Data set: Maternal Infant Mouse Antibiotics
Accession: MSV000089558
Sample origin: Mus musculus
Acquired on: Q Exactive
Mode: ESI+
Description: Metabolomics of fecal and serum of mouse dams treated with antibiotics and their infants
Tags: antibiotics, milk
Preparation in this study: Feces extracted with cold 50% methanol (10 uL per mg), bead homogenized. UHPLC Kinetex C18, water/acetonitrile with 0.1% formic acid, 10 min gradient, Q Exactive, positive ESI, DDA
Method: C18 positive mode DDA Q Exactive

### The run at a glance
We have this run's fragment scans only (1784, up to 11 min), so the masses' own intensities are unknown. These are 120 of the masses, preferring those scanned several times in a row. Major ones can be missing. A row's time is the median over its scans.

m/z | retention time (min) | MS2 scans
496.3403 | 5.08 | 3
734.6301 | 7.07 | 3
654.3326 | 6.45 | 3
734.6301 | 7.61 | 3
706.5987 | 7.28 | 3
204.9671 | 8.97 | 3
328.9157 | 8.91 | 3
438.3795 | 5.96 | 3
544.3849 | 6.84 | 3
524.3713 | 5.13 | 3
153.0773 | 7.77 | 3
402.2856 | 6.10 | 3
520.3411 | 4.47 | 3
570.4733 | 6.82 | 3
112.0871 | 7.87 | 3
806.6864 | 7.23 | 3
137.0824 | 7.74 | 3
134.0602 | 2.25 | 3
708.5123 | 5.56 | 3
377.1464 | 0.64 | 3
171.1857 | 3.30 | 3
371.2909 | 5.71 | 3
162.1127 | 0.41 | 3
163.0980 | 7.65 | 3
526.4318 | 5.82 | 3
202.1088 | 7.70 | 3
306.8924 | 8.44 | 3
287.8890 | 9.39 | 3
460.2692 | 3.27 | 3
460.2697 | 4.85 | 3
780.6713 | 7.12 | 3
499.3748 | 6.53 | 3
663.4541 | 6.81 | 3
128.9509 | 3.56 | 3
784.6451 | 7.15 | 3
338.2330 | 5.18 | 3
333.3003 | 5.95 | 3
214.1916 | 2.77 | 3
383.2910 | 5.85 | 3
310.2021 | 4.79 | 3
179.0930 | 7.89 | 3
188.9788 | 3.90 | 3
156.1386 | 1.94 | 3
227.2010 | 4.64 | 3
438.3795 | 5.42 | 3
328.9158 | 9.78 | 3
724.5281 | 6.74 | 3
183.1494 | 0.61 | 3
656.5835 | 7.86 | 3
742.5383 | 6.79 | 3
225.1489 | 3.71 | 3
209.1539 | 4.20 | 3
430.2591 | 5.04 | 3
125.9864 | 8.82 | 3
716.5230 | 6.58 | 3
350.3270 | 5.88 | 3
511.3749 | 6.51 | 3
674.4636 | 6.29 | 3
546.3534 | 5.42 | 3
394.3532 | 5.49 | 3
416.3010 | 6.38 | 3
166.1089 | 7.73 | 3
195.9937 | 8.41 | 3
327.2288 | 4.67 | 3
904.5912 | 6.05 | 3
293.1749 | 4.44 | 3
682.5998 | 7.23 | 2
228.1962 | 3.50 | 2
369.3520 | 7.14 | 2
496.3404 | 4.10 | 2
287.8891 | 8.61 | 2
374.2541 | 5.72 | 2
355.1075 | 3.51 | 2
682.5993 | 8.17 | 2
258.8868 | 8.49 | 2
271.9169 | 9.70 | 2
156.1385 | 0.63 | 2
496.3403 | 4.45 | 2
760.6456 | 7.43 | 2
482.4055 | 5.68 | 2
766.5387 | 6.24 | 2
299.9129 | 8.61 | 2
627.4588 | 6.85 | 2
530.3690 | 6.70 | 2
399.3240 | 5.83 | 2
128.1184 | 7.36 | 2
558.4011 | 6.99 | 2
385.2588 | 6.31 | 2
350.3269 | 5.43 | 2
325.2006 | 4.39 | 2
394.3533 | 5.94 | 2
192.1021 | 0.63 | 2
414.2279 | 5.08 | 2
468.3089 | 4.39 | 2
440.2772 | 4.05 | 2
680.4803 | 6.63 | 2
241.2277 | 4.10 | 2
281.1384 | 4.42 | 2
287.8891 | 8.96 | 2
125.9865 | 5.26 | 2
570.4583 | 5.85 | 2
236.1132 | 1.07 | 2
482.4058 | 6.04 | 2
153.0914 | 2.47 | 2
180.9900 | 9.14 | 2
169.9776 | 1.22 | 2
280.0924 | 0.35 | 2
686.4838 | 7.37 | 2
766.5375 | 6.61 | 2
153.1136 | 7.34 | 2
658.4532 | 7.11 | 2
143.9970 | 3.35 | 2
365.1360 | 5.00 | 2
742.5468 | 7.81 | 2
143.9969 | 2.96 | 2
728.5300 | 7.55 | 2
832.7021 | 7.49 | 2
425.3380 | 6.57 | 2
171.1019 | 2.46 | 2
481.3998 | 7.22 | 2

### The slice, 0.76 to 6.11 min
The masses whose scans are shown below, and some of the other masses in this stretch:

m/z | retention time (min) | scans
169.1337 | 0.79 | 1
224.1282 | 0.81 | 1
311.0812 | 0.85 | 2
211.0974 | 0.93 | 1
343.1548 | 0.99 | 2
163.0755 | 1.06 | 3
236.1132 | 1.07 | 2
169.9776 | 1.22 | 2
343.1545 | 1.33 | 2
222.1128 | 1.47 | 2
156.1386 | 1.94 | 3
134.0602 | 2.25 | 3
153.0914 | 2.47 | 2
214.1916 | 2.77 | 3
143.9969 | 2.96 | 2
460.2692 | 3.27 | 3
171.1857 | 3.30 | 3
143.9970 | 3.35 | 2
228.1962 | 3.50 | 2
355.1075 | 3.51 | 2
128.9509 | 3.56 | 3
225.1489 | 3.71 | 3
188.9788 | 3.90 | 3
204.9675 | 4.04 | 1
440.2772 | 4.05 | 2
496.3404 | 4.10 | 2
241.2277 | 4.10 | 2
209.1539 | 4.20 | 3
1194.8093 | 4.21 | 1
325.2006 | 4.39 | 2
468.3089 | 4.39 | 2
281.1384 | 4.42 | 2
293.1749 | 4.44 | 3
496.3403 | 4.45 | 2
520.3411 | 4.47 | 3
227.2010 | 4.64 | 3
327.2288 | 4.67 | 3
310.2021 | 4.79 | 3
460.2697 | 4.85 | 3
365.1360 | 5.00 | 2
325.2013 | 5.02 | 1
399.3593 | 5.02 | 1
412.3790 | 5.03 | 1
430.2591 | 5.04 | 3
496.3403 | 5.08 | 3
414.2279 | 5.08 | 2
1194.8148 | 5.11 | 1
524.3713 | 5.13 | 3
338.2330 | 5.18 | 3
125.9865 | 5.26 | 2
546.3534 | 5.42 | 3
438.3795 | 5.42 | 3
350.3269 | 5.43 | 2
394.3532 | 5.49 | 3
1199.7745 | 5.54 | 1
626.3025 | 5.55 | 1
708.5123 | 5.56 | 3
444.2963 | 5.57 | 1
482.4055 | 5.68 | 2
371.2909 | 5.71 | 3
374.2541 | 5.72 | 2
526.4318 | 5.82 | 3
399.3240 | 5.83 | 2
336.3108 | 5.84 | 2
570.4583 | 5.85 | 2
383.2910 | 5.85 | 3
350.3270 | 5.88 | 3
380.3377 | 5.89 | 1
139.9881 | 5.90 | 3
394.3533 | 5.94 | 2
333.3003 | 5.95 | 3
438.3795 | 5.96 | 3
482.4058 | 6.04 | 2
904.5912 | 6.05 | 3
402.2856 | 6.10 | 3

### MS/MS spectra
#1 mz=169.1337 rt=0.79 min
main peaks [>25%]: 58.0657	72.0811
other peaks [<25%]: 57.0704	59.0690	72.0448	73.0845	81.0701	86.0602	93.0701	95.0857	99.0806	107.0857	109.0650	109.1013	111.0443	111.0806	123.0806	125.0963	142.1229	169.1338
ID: C9H17N2O+; most likely C9H16N2O as [M+H]+. No structure assigned. (p = 0.95).
Peak assignments: 57.0704 C4H9+; 58.0657 C3H8N+; 72.0811 C4H10N+ (loss of C5H7NO); 81.0701 C6H9+ (loss of C3H8N2O); 99.0806 C6H11O+ (loss of C3H6N2); 109.0650 C7H9O+ (loss of C2H8N2); 111.0806 C7H11O+ (loss of C2H6N2); 142.1229 C8H16NO+ (loss of HCN); 169.1338 C9H17N2O+ precursor

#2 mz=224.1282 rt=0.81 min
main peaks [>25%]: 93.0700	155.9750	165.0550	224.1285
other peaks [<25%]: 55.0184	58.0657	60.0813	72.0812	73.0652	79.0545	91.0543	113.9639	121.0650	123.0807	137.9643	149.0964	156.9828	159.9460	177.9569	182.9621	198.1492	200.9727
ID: The ion is C12H18NO3+. (p = 0.93).
Peak assignments: 55.0184 C3H3O+; 58.0657 C3H8N+; 60.0813 C3H10N+; 72.0812 C4H10N+; 73.0652 C4H9O+; 79.0545 C6H7+; 91.0543 C7H7+; 93.0700 C7H9+; 121.0650 C8H9O+; 123.0807 C8H11O+; 149.0964 C10H13O+ (loss of C2H5NO2); 165.0550 C9H9O3+ (loss of C3H9N); 224.1285 C12H18NO3+ precursor

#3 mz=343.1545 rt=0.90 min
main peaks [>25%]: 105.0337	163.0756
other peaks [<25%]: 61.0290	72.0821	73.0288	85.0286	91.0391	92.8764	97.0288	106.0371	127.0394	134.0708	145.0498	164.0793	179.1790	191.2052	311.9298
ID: The ion is C20H23O5+. (p = 1.00). Likely class: Benzene and substituted derivatives.
Peak assignments: 61.0290 C2H5O2+; 85.0286 C4H5O2+; 91.0391 C3H7O3+; 97.0288 C5H5O2+; 105.0337 C7H5O+; 127.0394 C6H7O3+; 145.0498 C6H9O4+; 163.0756 C10H11O2+

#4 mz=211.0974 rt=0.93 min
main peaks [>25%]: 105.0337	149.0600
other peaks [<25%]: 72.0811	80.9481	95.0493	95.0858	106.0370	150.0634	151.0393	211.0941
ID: C11H15O4+; most likely C11H14O4 as [M+H]+. No structure assigned. (p = 0.99). Likely class: Benzene and substituted derivatives.
Ranked candidates for C11H14O4 [M+H]+: 2-(2-Hydroxyethoxy)ethyl benzoate, O=C(OCCOCCO)c1ccccc1 0.57; something else 0.43
Peak assignments: 105.0337 C7H5O+; 149.0600 C9H9O2+ (loss of C2H6O2)

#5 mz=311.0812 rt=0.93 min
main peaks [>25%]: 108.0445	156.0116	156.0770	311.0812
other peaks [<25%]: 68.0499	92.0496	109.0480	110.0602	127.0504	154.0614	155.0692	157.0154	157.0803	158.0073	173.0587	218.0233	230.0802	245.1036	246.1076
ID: Level 2: Sulfadimethoxine | C12H14N4O4S | [M+H]+ | COc1cc(NS(=O)(=O)c2ccc(N)cc2)nc(OC)n1 Ambiguous: Sulfadoxine (COc1ncnc(NS(=O)(=O)c2ccc(N)cc2)c1OC) fits too.
Peak assignments: 92.0496 C6H6N+; 108.0445 C6H6NO+; 110.0602 C6H8NO+; 127.0504 C5H7N2O2+; 154.0614 C6H8N3O2+; 156.0116 C6H6NO2S+; 156.0770 C6H10N3O2+; 218.0233 C6H8N3O4S+ (loss of C6H7N); 245.1036 C12H13N4O2+ (loss of H2O2S); 311.0812 C12H15N4O4S+ precursor

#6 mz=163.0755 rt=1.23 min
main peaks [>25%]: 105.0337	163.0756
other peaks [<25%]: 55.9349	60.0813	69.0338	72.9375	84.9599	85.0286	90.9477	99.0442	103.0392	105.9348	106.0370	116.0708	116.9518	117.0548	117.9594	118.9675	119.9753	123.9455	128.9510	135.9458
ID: The ion is C10H11O2+. Possibly formed in the source. (p = 0.98).
Peak assignments: 69.0338 C4H5O+ (loss of C6H6O); 85.0286 C4H5O2+ (loss of C6H6); 99.0442 C5H7O2+ (loss of C5H4); 105.0337 C7H5O+ (loss of C3H6O); 163.0756 C10H11O2+ precursor

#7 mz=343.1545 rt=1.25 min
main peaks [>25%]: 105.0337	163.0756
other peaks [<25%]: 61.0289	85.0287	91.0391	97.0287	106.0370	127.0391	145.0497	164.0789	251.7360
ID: The ion is C20H23O5+. (p = 1.00). Likely class: Benzene and substituted derivatives.
Peak assignments: 85.0287 C4H5O2+; 91.0391 C3H7O3+; 105.0337 C7H5O+; 127.0391 C6H7O3+; 145.0497 C6H9O4+; 163.0756 C10H11O2+

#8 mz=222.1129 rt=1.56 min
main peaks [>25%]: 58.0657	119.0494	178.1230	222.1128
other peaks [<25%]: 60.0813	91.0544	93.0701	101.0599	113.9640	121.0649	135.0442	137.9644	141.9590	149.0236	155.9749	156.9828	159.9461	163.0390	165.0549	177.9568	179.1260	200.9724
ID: The ion is C12H16NO3+. (p = 1.00).
Peak assignments: 58.0657 C3H8N+; 60.0813 C3H10N+; 91.0544 C7H7+; 93.0701 C7H9+; 101.0599 C5H9O2+; 119.0494 C8H7O+; 121.0649 C8H9O+; 135.0442 C8H7O2+ (loss of C4H9NO); 149.0236 C8H5O3+ (loss of C4H11N); 163.0390 C9H7O3+ (loss of C3H9N); 165.0549 C9H9O3+ (loss of C3H7N); 178.1230 C11H16NO+ (loss of CO2); 222.1128 C12H16NO3+ precursor

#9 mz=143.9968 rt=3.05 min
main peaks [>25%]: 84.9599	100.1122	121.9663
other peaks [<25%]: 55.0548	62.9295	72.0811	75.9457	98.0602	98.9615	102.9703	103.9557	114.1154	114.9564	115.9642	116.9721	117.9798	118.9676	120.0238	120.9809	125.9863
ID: Reads as inorganic or metal-containing ion. (p = 0.80)

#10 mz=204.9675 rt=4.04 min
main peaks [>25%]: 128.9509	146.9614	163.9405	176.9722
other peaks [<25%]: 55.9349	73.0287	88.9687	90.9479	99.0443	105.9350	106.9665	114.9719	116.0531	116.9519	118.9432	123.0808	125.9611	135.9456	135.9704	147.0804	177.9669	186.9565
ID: Reads as inorganic or metal-containing ion. (p = 0.80)

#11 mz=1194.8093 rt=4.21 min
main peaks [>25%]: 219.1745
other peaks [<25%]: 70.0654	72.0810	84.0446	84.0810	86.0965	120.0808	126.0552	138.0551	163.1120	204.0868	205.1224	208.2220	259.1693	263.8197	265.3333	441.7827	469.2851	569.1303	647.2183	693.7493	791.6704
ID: Low-mass fragments fit 163.1120 C11H15O+, 138.0551 C7H8NO2+, 126.0552 C6H8NO2+, 120.0808 C8H10N+, 86.0965 C5H12N+, 84.0810 C5H10N+, 84.0446 C4H6NO+, 72.0810 C4H10N+, 70.0654 C4H8N+.

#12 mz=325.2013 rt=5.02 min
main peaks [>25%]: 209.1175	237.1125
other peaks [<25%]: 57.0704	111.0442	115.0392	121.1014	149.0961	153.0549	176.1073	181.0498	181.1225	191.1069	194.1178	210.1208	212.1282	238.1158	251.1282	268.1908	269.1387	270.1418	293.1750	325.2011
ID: C18H29O5+; most likely C18H28O5 as [M+H]+. No structure assigned. (p = 0.81).
Peak assignments: 57.0704 C4H9+; 111.0442 C6H7O2+; 153.0549 C8H9O3+; 181.0498 C9H9O4+; 191.1069 C12H15O2+; 209.1175 C12H17O3+; 237.1125 C13H17O4+ (loss of C5H12O); 269.1387 C14H21O5+ (loss of C4H8); 293.1750 C17H25O4+ (loss of CH4O); 325.2011 C18H29O5+ precursor

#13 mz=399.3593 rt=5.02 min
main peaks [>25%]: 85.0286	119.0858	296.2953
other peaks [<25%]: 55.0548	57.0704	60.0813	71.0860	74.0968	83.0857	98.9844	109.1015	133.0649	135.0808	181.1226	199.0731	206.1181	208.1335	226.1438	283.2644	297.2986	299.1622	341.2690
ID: C23H47N2O3+; most likely C23H46N2O3 as [M+H]+. No structure assigned. (p = 0.72).
Ranked candidates for C23H46N2O3 [M+H]+: pendecamaine, CCCCCCCCCCCCCCCC(=O)NCCC[N+](C)(C)CC(=O)[O-] 0.40; something else 0.60
Peak assignments: 55.0548 C4H7+; 57.0704 C4H9+; 60.0813 C3H10N+; 83.0857 C6H11+; 85.0286 C4H5O2+; 119.0858 C9H11+; 133.0649 C9H9O+; 135.0808 C9H11O+; 181.1226 C11H17O2+; 296.2953 C19H38NO+

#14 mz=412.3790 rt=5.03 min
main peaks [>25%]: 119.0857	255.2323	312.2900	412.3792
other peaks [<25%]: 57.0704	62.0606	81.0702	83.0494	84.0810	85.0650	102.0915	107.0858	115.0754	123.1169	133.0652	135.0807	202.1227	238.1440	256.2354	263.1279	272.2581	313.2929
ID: C25H50NO3+; most likely C25H49NO3 as [M+H]+. No structure assigned. (p = 0.79).
Ranked candidates for C25H49NO3 [M+H]+: CCCCCCCCCCCCCC(=O)OCCN1C(C)(C)CC(O)CC1(C)C (in silico) 0.15; something else 0.85
Peak assignments: 57.0704 C4H9+; 62.0606 C2H8NO+; 81.0702 C6H9+; 83.0494 C5H7O+; 84.0810 C5H10N+; 85.0650 C5H9O+; 102.0915 C5H12NO+; 107.0858 C8H11+; 115.0754 C6H11O2+; 119.0857 C9H11+; 123.1169 C9H15+; 133.0652 C9H9O+; 135.0807 C9H11O+; 255.2323 C16H31O2+; 272.2581 C16H34NO2+; 312.2900 C19H38NO2+; 412.3792 C25H50NO3+ precursor

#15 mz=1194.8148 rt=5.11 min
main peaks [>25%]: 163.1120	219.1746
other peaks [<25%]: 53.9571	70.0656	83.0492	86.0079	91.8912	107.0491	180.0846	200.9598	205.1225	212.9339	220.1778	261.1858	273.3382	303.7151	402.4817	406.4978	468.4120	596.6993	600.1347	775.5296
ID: Low-mass fragments fit 163.1120 C11H15O+, 107.0491 C7H7O+, 83.0492 C5H7O+, 70.0656 C4H8N+.

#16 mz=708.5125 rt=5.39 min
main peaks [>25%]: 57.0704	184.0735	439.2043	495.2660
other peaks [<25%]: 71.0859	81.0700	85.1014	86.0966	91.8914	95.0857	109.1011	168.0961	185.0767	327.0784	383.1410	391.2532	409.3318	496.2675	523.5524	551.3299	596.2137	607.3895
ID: Low-mass fragments fit 109.1011 C8H13+, 95.0857 C7H11+, 86.0966 C5H12N+, 85.1014 C6H13+, 81.0700 C6H9+, 71.0859 C5H11+, 57.0704 C4H9+.

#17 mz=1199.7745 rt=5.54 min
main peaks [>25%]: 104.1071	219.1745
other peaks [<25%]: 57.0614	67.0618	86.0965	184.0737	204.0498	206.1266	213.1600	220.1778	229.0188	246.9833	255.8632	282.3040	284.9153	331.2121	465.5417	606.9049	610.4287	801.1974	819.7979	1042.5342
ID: Low-mass fragments fit 104.1071 C5H14NO+, 86.0965 C5H12N+. Possible markers: 104.1071 (choline).

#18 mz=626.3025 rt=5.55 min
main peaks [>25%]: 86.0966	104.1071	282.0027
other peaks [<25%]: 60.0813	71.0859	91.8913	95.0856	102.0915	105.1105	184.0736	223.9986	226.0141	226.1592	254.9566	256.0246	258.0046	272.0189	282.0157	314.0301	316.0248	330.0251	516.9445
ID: Low-mass fragments fit 104.1071 C5H14NO+, 102.0915 C5H12NO+, 95.0856 C7H11+, 86.0966 C5H12N+, 71.0859 C5H11+, 60.0813 C3H10N+. Possible markers: 104.1071 (choline). Candidate ion formulas, none certain: C28H52NO10S2+, score 0.18.

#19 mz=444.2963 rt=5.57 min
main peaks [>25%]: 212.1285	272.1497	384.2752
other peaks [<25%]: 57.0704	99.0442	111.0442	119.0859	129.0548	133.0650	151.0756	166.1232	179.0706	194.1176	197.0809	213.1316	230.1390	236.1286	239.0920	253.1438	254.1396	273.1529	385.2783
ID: Losses from the precursor: C2H4O2 to 384.2752. Candidate ion formulas, none certain: C23H42NO7+, score 0.67. If C23H42NO7+: fragments: 384.2752 C21H38NO5+, 272.1497 C13H22NO5+, 254.1396 C13H20NO4+, 253.1438 C14H21O4+, 236.1286 C13H18NO3+, 230.1390 C11H20NO4+, 212.1285 C11H18NO3+, 197.0809 C10H13O4+, 194.1176 C11H16NO2+, 179.0706 C10H11O3+, 166.1232 C10H16NO+, 151.0756 C9H11O2+, 133.0650 C9H9O+, 129.0548 C6H9O3+, 119.0859 C9H11+, 111.0442 C6H7O2+, 99.0442 C5H7O2+, 57.0704 C4H9+.

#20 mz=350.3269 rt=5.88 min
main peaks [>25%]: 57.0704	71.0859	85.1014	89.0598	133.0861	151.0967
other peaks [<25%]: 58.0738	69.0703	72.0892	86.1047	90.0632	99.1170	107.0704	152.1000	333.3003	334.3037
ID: [M+NH4]+ of C19H40O4; a weak lead is 2-[2-(2-tridecoxyethoxy)ethoxy]ethanol, CCCCCCCCCCCCCOCCOCCOCCO or something close to it. (p = 0.59). Likely class: Organooxygen compounds.
Peak assignments: 57.0704 C4H9+; 71.0859 C5H11+; 85.1014 C6H13+; 107.0704 C4H11O3+; 151.0967 C6H15O4+; 333.3003 C19H41O4+ (loss of NH3)

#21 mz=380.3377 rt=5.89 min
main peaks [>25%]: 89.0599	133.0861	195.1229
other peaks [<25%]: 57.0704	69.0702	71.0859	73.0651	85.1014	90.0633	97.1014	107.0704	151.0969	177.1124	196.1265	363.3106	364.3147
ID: [M+NH4]+ of C20H42O5; probably 3,6,9,12-Tetraoxatetracosan-1-ol, CCCCCCCCCCCCOCCOCCOCCOCCO or a near isomer. (p = 0.80). Likely class: Organooxygen compounds.
Peak assignments: 57.0704 C4H9+; 71.0859 C5H11+; 85.1014 C6H13+; 107.0704 C4H11O3+; 151.0969 C6H15O4+; 195.1229 C8H19O5+; 363.3106 C20H43O5+ (loss of NH3)

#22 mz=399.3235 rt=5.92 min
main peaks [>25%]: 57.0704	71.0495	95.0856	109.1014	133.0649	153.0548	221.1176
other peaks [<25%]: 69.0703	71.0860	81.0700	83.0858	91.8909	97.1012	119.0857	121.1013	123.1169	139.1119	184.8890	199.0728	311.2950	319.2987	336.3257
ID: Low-mass fragments fit 153.0548 C8H9O3+, 139.1119 C9H15O+, 123.1169 C9H15+, 121.1013 C9H13+, 119.0857 C9H11+, 109.1014 C8H13+, 97.1012 C7H13+, 95.0856 C7H11+, 83.0858 C6H11+, 81.0700 C6H9+, 71.0860 C5H11+, 71.0495 C4H7O+, 69.0703 C5H9+, 57.0704 C4H9+.

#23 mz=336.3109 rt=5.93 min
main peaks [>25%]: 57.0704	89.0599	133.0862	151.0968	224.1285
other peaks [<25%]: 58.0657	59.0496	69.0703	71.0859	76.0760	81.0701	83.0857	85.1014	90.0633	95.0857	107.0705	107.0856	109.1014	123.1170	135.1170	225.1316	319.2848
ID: [M+NH4]+ of C18H38O4; probably Triethylene Glycol Monododecyl Ether, CCCCCCCCCCCCOCCOCCOCCO or a near isomer. (p = 0.75). Likely class: Organooxygen compounds.
Peak assignments: 57.0704 C4H9+; 59.0496 C3H7O+; 69.0703 C5H9+; 71.0859 C5H11+; 81.0701 C6H9+; 83.0857 C6H11+; 85.1014 C6H13+; 95.0857 C7H11+; 107.0705 C4H11O3+; 107.0856 C8H11+; 109.1014 C8H13+; 123.1170 C9H15+; 135.1170 C10H15+; 151.0968 C6H15O4+; 319.2848 C18H39O4+ (loss of NH3)

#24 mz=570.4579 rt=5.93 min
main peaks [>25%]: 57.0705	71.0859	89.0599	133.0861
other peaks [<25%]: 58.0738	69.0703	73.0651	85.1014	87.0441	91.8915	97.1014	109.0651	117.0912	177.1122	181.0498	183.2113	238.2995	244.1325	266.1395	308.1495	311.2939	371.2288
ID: [M+NH4]+ of C29H60O9; a weak lead is CCCCCCCCCCCCCOCCOCCOCCOCCOCCOCCOCCOCCO or something close to it. (p = 0.52). Likely class: Organooxygen compounds.
Ranked candidates for C29H60O9 [M+NH4]+: CCCCCCCCCCCCCOCCOCCOCCOCCOCCOCCOCCOCCO 0.41; CC(C)CCCCCCCCCCOCCOCCOCCOCCOCCOCCOCCOCCO 0.10; something else 0.49
Peak assignments: 57.0705 C4H9+; 71.0859 C5H11+; 85.1014 C6H13+; 87.0441 C4H7O2+; 89.0599 C4H9O2+; 97.1014 C7H13+; 117.0912 C6H13O2+; 133.0861 C6H13O3+; 177.1122 C8H17O4+; 181.0498 C9H9O4+

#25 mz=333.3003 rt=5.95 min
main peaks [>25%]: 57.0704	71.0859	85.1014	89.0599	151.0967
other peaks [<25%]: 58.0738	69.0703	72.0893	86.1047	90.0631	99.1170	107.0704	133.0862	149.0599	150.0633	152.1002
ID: Appears at about the same time as scan 20, and the two masses fit one molecule, C19H40O4, as [M+NH4]+ there and [M+H]+ here. [M+H]+ of C19H40O4; a weak lead is 2-[2-(2-tridecoxyethoxy)ethoxy]ethanol, CCCCCCCCCCCCCOCCOCCOCCO or something close to it. (p = 0.65). Likely class: Organooxygen compounds.
Peak assignments: 57.0704 C4H9+; 71.0859 C5H11+; 85.1014 C6H13+; 107.0704 C4H11O3+; 151.0967 C6H15O4+

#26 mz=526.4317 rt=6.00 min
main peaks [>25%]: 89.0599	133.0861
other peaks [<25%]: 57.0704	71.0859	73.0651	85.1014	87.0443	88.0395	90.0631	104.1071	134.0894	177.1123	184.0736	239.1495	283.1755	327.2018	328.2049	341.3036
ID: [M+NH4]+ of C27H56O8; a weak lead is CCCCCCCCCCCCCOCCOCCOCCOCCOCCOCCOCCO or something close to it. (p = 0.69). Likely class: Organooxygen compounds.
Peak assignments: 57.0704 C4H9+; 71.0859 C5H11+; 85.1014 C6H13+; 87.0443 C4H7O2+; 327.2018 C14H31O8+

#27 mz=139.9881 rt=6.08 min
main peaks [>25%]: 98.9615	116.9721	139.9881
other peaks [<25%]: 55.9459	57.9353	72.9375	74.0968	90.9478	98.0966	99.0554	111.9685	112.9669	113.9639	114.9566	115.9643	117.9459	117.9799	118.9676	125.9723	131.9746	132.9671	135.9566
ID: Reads as inorganic or metal-containing ion. (p = 0.80)

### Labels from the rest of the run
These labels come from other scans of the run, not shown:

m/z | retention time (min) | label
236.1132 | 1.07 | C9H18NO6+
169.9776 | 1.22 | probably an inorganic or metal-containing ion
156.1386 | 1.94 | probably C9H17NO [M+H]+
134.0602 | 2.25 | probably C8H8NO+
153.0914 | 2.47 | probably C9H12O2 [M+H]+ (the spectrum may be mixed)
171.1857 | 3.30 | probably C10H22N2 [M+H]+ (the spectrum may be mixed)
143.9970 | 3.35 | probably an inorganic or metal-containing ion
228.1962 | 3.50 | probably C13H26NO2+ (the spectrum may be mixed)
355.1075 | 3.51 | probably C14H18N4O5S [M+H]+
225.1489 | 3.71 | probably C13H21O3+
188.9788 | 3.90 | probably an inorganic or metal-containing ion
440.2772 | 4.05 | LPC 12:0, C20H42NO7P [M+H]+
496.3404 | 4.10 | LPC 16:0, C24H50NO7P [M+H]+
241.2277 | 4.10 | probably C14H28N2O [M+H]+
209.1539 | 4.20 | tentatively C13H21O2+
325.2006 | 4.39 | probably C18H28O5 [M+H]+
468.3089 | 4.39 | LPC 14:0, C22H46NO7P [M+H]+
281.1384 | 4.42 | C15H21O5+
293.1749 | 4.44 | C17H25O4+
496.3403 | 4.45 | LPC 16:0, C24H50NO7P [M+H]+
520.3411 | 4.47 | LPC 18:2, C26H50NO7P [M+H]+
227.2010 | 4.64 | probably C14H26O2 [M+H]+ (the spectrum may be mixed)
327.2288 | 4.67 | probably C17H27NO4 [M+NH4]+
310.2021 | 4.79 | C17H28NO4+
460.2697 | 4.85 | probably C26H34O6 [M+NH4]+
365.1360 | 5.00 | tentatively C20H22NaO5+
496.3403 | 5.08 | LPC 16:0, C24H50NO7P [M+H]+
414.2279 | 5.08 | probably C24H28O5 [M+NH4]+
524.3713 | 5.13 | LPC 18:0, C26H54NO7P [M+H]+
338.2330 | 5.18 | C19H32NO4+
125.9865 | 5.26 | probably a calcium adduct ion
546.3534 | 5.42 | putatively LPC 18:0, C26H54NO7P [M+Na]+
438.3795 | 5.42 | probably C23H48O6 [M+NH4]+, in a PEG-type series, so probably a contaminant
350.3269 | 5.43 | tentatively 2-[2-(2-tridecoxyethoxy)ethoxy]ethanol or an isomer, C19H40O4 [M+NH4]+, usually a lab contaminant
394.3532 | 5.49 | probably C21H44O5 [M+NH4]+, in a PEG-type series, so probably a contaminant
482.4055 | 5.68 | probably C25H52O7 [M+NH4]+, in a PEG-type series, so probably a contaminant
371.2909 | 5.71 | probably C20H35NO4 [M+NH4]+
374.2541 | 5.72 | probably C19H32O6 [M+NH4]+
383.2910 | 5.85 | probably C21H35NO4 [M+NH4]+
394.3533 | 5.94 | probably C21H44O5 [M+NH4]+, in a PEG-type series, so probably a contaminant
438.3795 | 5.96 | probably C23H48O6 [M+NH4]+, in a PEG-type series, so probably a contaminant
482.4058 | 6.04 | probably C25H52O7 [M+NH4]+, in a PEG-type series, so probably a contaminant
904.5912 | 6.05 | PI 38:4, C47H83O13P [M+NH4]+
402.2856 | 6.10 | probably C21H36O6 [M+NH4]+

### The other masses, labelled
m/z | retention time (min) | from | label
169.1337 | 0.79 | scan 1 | probably C9H16N2O [M+H]+
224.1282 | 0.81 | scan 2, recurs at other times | C12H18NO3+ (perhaps background, or a peak's tail)
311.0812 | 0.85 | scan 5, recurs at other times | putatively Sulfadimethoxine or an isomer, C12H14N4O4S [M+H]+, often an added standard (perhaps background, or a peak's tail)
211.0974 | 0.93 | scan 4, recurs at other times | probably C11H14O4 [M+H]+ (perhaps background, or a peak's tail)
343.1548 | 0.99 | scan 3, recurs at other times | C20H23O5+ (perhaps background, or a peak's tail)
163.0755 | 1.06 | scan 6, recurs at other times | C10H11O2+ (perhaps background, or a peak's tail)
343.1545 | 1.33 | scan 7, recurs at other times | C20H23O5+ (perhaps background, or a peak's tail)
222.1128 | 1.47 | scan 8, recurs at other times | C12H16NO3+ (perhaps background, or a peak's tail)
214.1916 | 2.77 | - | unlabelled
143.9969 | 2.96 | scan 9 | probably an inorganic or metal-containing ion
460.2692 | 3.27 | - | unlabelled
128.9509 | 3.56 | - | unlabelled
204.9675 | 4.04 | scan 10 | probably an inorganic or metal-containing ion
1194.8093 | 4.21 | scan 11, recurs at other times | unlabelled (perhaps background, or a peak's tail)
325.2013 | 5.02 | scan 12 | probably C18H28O5 [M+H]+
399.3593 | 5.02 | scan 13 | probably C23H46N2O3 [M+H]+
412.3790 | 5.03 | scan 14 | probably C25H49NO3 [M+H]+
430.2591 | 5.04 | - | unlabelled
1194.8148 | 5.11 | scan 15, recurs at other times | unlabelled (perhaps background, or a peak's tail)
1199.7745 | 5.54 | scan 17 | unlabelled
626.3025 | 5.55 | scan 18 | unlabelled
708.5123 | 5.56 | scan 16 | unlabelled
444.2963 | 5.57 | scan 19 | unlabelled
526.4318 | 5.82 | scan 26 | tentatively CCCCCCCCCCCCCOCCOCCOCCOCCOCCOCCOCCO or an isomer, C27H56O8 [M+NH4]+, usually a lab contaminant
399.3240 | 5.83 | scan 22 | unlabelled
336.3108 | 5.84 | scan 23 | likely Triethylene Glycol Monododecyl Ether or an isomer, C18H38O4 [M+NH4]+, usually a lab contaminant
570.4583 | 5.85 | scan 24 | tentatively CCCCCCCCCCCCCOCCOCCOCCOCCOCCOCCOCCOCCO or an isomer, C29H60O9 [M+NH4]+, usually a lab contaminant
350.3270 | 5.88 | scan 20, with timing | probably [M+NH4]+ of the molecule that gives 333.3003 (tentatively 2-[2-(2-tridecoxyethoxy)ethoxy]ethanol or an isomer), usually a lab contaminant
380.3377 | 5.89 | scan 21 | likely 3,6,9,12-Tetraoxatetracosan-1-ol or an isomer, C20H42O5 [M+NH4]+, usually a lab contaminant
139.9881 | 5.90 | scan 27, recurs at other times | probably an inorganic or metal-containing ion (perhaps background, or a peak's tail)
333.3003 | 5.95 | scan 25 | tentatively 2-[2-(2-tridecoxyethoxy)ethoxy]ethanol or an isomer, C19H40O4 [M+H]+, usually a lab contaminant

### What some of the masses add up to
- At 5.95 min, 2 masses probably come from one molecule, tentatively 2-[2-(2-tridecoxyethoxy)ethoxy]ethanol or an isomer (C19H40O4), usually a lab contaminant: 333.3003 [M+H]+ and 350.3270 [M+NH4]+.